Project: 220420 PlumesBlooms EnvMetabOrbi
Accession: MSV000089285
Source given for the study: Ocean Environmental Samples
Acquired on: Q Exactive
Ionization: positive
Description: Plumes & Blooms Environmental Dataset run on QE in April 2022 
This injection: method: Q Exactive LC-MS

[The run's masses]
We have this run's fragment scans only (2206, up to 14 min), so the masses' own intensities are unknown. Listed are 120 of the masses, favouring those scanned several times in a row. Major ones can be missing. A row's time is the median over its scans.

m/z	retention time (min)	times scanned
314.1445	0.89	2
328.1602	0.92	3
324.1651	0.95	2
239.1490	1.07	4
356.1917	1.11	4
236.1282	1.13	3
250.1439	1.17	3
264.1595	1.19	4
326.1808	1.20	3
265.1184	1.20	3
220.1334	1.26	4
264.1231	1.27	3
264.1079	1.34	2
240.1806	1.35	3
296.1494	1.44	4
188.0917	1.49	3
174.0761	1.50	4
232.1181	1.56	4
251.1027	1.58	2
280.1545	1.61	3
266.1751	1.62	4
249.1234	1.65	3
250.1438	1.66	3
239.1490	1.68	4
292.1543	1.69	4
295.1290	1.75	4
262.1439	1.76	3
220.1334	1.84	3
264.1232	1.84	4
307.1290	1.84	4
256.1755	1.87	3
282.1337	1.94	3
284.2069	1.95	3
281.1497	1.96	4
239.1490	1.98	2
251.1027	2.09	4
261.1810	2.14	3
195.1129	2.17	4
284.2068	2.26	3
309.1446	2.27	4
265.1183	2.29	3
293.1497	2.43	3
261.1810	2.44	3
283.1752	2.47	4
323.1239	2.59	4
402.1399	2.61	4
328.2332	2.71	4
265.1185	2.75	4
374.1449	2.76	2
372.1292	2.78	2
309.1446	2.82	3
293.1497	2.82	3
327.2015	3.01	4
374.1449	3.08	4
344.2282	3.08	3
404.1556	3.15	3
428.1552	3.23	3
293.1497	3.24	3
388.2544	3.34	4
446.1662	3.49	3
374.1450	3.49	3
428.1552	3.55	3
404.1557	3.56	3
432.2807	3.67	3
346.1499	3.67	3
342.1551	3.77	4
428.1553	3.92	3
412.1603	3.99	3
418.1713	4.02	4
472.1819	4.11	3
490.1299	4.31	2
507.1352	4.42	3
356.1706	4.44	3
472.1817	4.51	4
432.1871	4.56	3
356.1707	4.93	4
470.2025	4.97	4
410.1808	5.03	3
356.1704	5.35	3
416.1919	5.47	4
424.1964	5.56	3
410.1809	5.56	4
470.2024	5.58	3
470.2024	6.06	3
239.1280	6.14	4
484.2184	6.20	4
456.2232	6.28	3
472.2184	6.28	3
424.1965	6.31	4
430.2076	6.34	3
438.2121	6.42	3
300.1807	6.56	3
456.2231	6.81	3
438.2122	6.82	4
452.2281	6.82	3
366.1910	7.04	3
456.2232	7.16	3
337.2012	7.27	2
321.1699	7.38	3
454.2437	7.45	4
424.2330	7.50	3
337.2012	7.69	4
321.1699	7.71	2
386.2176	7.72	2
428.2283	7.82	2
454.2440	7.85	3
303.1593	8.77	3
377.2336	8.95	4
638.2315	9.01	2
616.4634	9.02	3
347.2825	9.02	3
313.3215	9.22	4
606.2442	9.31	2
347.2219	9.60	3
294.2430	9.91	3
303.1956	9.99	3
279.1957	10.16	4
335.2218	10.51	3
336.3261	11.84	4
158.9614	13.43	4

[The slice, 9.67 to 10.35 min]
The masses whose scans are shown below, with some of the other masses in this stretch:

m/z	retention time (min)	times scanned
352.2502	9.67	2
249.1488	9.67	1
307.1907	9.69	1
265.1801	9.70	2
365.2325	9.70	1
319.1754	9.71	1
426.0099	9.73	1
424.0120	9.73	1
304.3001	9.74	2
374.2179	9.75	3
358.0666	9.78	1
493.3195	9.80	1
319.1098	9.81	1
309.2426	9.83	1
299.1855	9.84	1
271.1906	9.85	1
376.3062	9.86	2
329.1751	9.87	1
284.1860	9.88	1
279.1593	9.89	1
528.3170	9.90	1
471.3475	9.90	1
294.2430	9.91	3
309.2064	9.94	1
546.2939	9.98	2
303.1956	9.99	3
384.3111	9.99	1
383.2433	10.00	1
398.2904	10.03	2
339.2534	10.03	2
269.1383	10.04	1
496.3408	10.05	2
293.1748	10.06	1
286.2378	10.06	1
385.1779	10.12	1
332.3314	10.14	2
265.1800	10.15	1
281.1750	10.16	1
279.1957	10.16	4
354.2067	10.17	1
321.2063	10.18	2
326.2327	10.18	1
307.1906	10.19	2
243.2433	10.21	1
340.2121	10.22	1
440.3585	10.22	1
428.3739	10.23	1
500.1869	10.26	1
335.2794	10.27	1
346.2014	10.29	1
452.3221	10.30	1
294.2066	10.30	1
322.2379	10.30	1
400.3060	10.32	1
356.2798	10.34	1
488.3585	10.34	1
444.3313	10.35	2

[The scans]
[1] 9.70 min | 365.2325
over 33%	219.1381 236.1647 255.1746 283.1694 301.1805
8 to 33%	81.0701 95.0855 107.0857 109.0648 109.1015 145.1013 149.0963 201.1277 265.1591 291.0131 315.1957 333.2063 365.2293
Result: Losses from the precursor: CH4O to 333.2063. Ion C21H33O5+, likely [M+H]+ of C21H32O5; structure open.

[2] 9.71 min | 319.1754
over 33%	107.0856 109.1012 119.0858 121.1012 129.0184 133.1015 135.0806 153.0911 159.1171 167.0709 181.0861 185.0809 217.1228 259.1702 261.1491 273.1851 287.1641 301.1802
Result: Peaks explained: 217.1228 C14H17O2+, 135.0806 C9H11O+, 129.0184 C5H5O4+, 107.0856 C8H11+. Ion C15H27O7+, likely [M+H]+ of C15H26O7; structure open.

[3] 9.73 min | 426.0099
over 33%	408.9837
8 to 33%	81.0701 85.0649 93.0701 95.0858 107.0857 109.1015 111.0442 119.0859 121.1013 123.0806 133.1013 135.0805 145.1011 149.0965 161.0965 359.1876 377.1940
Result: Losses from the precursor: NH3 to 408.9837. Low-mass fragments fit 121.1013 C9H13+, 111.0442 C6H7O2+, 109.1015 C8H13+, 107.0857 C8H11+, 95.0858 C7H11+. Tentative formulas, best first: C18H18BrClNO4+ 0.37.

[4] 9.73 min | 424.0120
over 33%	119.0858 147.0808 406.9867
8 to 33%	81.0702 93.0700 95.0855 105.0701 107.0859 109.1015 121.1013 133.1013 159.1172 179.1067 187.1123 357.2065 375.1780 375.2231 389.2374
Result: Losses from the precursor: NH3 to 406.9867. Best ion formula, uncertain: C15H24Br2NO3+.

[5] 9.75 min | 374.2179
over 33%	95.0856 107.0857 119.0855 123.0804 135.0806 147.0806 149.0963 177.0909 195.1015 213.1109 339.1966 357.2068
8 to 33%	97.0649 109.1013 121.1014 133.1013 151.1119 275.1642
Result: Assigned product ions: 195.1015 C11H15O3+, 149.0963 C10H13O+, 147.0806 C10H11O+, 135.0806 C9H11O+, 119.0855 C9H11+, 107.0857 C8H11+. Best ion formula, uncertain: C18H32NO7+.

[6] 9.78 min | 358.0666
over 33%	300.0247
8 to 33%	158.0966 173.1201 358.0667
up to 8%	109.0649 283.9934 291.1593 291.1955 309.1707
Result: Tentative formulas, best first: C19H17ClNO2S+ 0.47; C12H18NNaO8P+ 0.34.

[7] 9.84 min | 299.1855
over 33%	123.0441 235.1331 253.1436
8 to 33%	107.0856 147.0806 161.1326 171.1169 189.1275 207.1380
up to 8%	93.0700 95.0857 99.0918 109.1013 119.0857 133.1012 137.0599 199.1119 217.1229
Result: Losses from the precursor: C2H6O to 253.1436. Ion C16H27O5+, likely [M+H]+ of C16H26O5; structure open.

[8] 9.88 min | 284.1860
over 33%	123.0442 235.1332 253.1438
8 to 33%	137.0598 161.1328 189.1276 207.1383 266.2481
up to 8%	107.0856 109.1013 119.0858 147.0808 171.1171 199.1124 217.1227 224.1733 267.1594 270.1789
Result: Losses from the precursor: CH5N to 253.1438. Assigned product ions: 253.1438 C14H21O4+, 235.1332 C14H19O3+, 207.1383 C13H19O2+, 189.1276 C13H17O+, 161.1328 C12H17+, 123.0442 C7H7O2+. Best ion formula, uncertain: C15H26NO4+.

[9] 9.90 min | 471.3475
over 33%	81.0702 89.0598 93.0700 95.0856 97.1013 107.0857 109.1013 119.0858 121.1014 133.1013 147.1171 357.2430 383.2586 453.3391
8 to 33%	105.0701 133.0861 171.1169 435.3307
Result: Peaks explained: 383.2586 C25H35O3+, 357.2430 C23H33O3+, 109.1013 C8H13+, 107.0857 C8H11+, 97.1013 C7H13+, 95.0856 C7H11+. Ion C30H47O4+, likely [M+H]+ of C30H46O4; structure open.

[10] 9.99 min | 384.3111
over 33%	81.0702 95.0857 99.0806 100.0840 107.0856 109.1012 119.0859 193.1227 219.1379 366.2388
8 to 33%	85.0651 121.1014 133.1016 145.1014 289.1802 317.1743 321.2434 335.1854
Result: Best ion formula, uncertain: C22H42NO4+.

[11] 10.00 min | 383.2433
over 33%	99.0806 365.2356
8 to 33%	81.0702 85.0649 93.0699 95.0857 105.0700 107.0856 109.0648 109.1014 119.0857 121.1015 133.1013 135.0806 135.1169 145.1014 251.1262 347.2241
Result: Ion C21H35O6+, likely [M+H]+ of C21H34O6; structure open.

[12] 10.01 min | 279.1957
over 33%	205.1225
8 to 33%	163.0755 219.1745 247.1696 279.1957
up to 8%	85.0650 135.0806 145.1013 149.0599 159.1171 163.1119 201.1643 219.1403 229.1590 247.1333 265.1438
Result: Assigned ions: 247.1696 C16H23O2+, 229.1590 C16H21O+, 219.1745 C15H23O+, 205.1225 C13H17O2+, 163.0755 C10H11O2+. The ion is C17H27O3+.

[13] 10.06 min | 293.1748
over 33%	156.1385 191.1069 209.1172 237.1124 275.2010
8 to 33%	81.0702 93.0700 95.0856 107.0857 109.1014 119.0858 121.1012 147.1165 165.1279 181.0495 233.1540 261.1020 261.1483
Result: Fragment formulas: 261.1483 C16H21O3+, 237.1124 C13H17O4+, 209.1172 C12H17O3+, 191.1069 C12H15O2+, 109.1014 C8H13+, 95.0856 C7H11+. The ion is C17H25O4+.

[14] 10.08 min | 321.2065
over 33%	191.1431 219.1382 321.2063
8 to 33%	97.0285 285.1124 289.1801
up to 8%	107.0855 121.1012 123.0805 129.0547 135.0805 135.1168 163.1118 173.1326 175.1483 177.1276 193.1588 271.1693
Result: The ion is C19H29O4+.

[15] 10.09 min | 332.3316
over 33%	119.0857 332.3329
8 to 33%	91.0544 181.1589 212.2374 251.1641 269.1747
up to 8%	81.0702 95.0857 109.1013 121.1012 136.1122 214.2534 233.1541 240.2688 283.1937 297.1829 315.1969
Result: The ion is C23H42N+.

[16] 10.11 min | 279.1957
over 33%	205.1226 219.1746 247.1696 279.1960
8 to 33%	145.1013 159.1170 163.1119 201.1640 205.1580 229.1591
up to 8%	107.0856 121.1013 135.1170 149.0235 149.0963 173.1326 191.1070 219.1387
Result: The ion is C17H27O3+.

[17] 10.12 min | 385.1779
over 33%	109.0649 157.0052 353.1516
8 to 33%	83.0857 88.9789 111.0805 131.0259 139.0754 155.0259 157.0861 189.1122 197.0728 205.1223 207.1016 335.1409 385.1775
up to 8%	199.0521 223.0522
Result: Losses from the precursor: CH4O to 353.1516. Best ion formula, uncertain: C21H30KO4+. This ion alone may not settle the call.

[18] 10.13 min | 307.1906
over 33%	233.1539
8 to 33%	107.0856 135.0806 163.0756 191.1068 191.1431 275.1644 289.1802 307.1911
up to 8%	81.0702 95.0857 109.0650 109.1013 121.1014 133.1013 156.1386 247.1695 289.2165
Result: Peaks explained: 289.1802 C18H25O3+, 233.1539 C15H21O2+. The ion is C18H27O4+.

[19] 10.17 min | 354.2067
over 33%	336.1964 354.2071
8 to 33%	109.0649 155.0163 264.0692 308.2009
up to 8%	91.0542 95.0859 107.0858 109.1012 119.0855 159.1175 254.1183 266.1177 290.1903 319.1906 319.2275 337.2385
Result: Losses from the precursor: H2O to 336.1964, CH2O2 to 308.2009. Best ion formula, uncertain: C22H28NO3+. This scan alone may not settle the call.

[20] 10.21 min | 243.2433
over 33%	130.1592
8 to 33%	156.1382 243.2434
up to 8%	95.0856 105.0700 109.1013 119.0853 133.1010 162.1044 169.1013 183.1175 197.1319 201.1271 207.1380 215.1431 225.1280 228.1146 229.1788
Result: Low-mass fragments fit 156.1382 C9H18NO+, 130.1592 C8H20N+. Tentative formulas, best first: C14H31N2O+ 0.37.

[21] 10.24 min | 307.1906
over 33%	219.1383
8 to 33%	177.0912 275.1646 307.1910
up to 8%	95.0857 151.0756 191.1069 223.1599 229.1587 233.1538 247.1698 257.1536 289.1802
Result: The ion is C18H27O4+.

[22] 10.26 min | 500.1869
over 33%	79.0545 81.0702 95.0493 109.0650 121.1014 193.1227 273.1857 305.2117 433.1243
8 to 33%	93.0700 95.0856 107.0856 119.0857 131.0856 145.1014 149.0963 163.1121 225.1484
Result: Low-mass fragments fit 121.1014 C9H13+, 109.0650 C7H9O+, 95.0493 C6H7O+, 81.0702 C6H9+, 79.0545 C6H7+. Tentative formulas, best first: C21H30N3O11+ 0.08.

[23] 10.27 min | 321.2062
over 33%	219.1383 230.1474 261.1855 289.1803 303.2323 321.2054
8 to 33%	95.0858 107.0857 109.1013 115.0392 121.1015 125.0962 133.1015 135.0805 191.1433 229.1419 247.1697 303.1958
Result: The ion is C19H29O4+.

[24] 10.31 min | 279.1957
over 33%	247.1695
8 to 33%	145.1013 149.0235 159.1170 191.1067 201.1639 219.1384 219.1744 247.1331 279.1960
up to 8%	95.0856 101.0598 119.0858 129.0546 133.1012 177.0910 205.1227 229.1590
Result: Assigned ions: 247.1695 C16H23O2+, 219.1744 C15H23O+, 201.1639 C15H21+, 191.1067 C12H15O2+, 159.1170 C12H15+, 145.1013 C11H13+. The ion is C17H27O3+.

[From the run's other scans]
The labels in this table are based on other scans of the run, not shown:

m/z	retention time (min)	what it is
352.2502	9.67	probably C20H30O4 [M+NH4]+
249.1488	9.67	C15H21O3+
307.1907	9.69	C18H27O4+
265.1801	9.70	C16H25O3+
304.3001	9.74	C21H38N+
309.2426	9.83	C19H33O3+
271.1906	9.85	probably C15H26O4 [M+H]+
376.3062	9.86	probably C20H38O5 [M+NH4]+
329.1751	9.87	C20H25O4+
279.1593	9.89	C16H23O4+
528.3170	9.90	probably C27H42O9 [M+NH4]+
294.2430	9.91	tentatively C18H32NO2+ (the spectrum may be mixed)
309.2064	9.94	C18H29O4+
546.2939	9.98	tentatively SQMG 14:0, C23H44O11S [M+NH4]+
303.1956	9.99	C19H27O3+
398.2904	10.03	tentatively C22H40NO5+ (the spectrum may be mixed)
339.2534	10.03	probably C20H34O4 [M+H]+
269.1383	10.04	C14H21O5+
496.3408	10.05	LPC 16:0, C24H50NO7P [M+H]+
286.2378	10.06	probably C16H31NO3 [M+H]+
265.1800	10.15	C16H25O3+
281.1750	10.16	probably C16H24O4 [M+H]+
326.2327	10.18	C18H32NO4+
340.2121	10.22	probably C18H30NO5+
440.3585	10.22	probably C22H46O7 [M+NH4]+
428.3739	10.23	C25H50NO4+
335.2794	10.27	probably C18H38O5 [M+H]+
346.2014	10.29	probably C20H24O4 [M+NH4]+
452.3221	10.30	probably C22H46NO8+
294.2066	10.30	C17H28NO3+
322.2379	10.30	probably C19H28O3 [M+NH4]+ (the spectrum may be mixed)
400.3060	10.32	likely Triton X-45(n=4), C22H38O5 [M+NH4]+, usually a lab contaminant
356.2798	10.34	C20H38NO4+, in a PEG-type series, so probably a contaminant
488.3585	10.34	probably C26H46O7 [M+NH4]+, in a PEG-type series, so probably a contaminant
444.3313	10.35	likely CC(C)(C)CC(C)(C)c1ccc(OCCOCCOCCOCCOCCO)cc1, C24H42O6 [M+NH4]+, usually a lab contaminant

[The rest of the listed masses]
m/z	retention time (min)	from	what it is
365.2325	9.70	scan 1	probably C21H32O5 [M+H]+
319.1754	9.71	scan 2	probably C15H26O7 [M+H]+
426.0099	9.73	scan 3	unknown
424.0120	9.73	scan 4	tentatively C15H24Br2NO3+
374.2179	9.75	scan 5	tentatively C18H32NO7+
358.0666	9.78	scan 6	unknown
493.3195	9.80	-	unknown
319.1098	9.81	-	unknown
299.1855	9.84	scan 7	probably C16H26O5 [M+H]+
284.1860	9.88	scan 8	tentatively C15H26NO4+
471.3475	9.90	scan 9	probably C30H46O4 [M+H]+
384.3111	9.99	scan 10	tentatively C22H42NO4+
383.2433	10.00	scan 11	probably C21H34O6 [M+H]+
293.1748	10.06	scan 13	C17H25O4+
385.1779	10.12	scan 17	tentatively C21H30KO4+
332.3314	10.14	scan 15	C23H42N+
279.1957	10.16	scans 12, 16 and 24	C17H27O3+
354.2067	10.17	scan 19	tentatively C22H28NO3+
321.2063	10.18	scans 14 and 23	C19H29O4+
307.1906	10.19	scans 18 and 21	C18H27O4+
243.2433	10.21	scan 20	unknown
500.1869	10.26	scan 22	unknown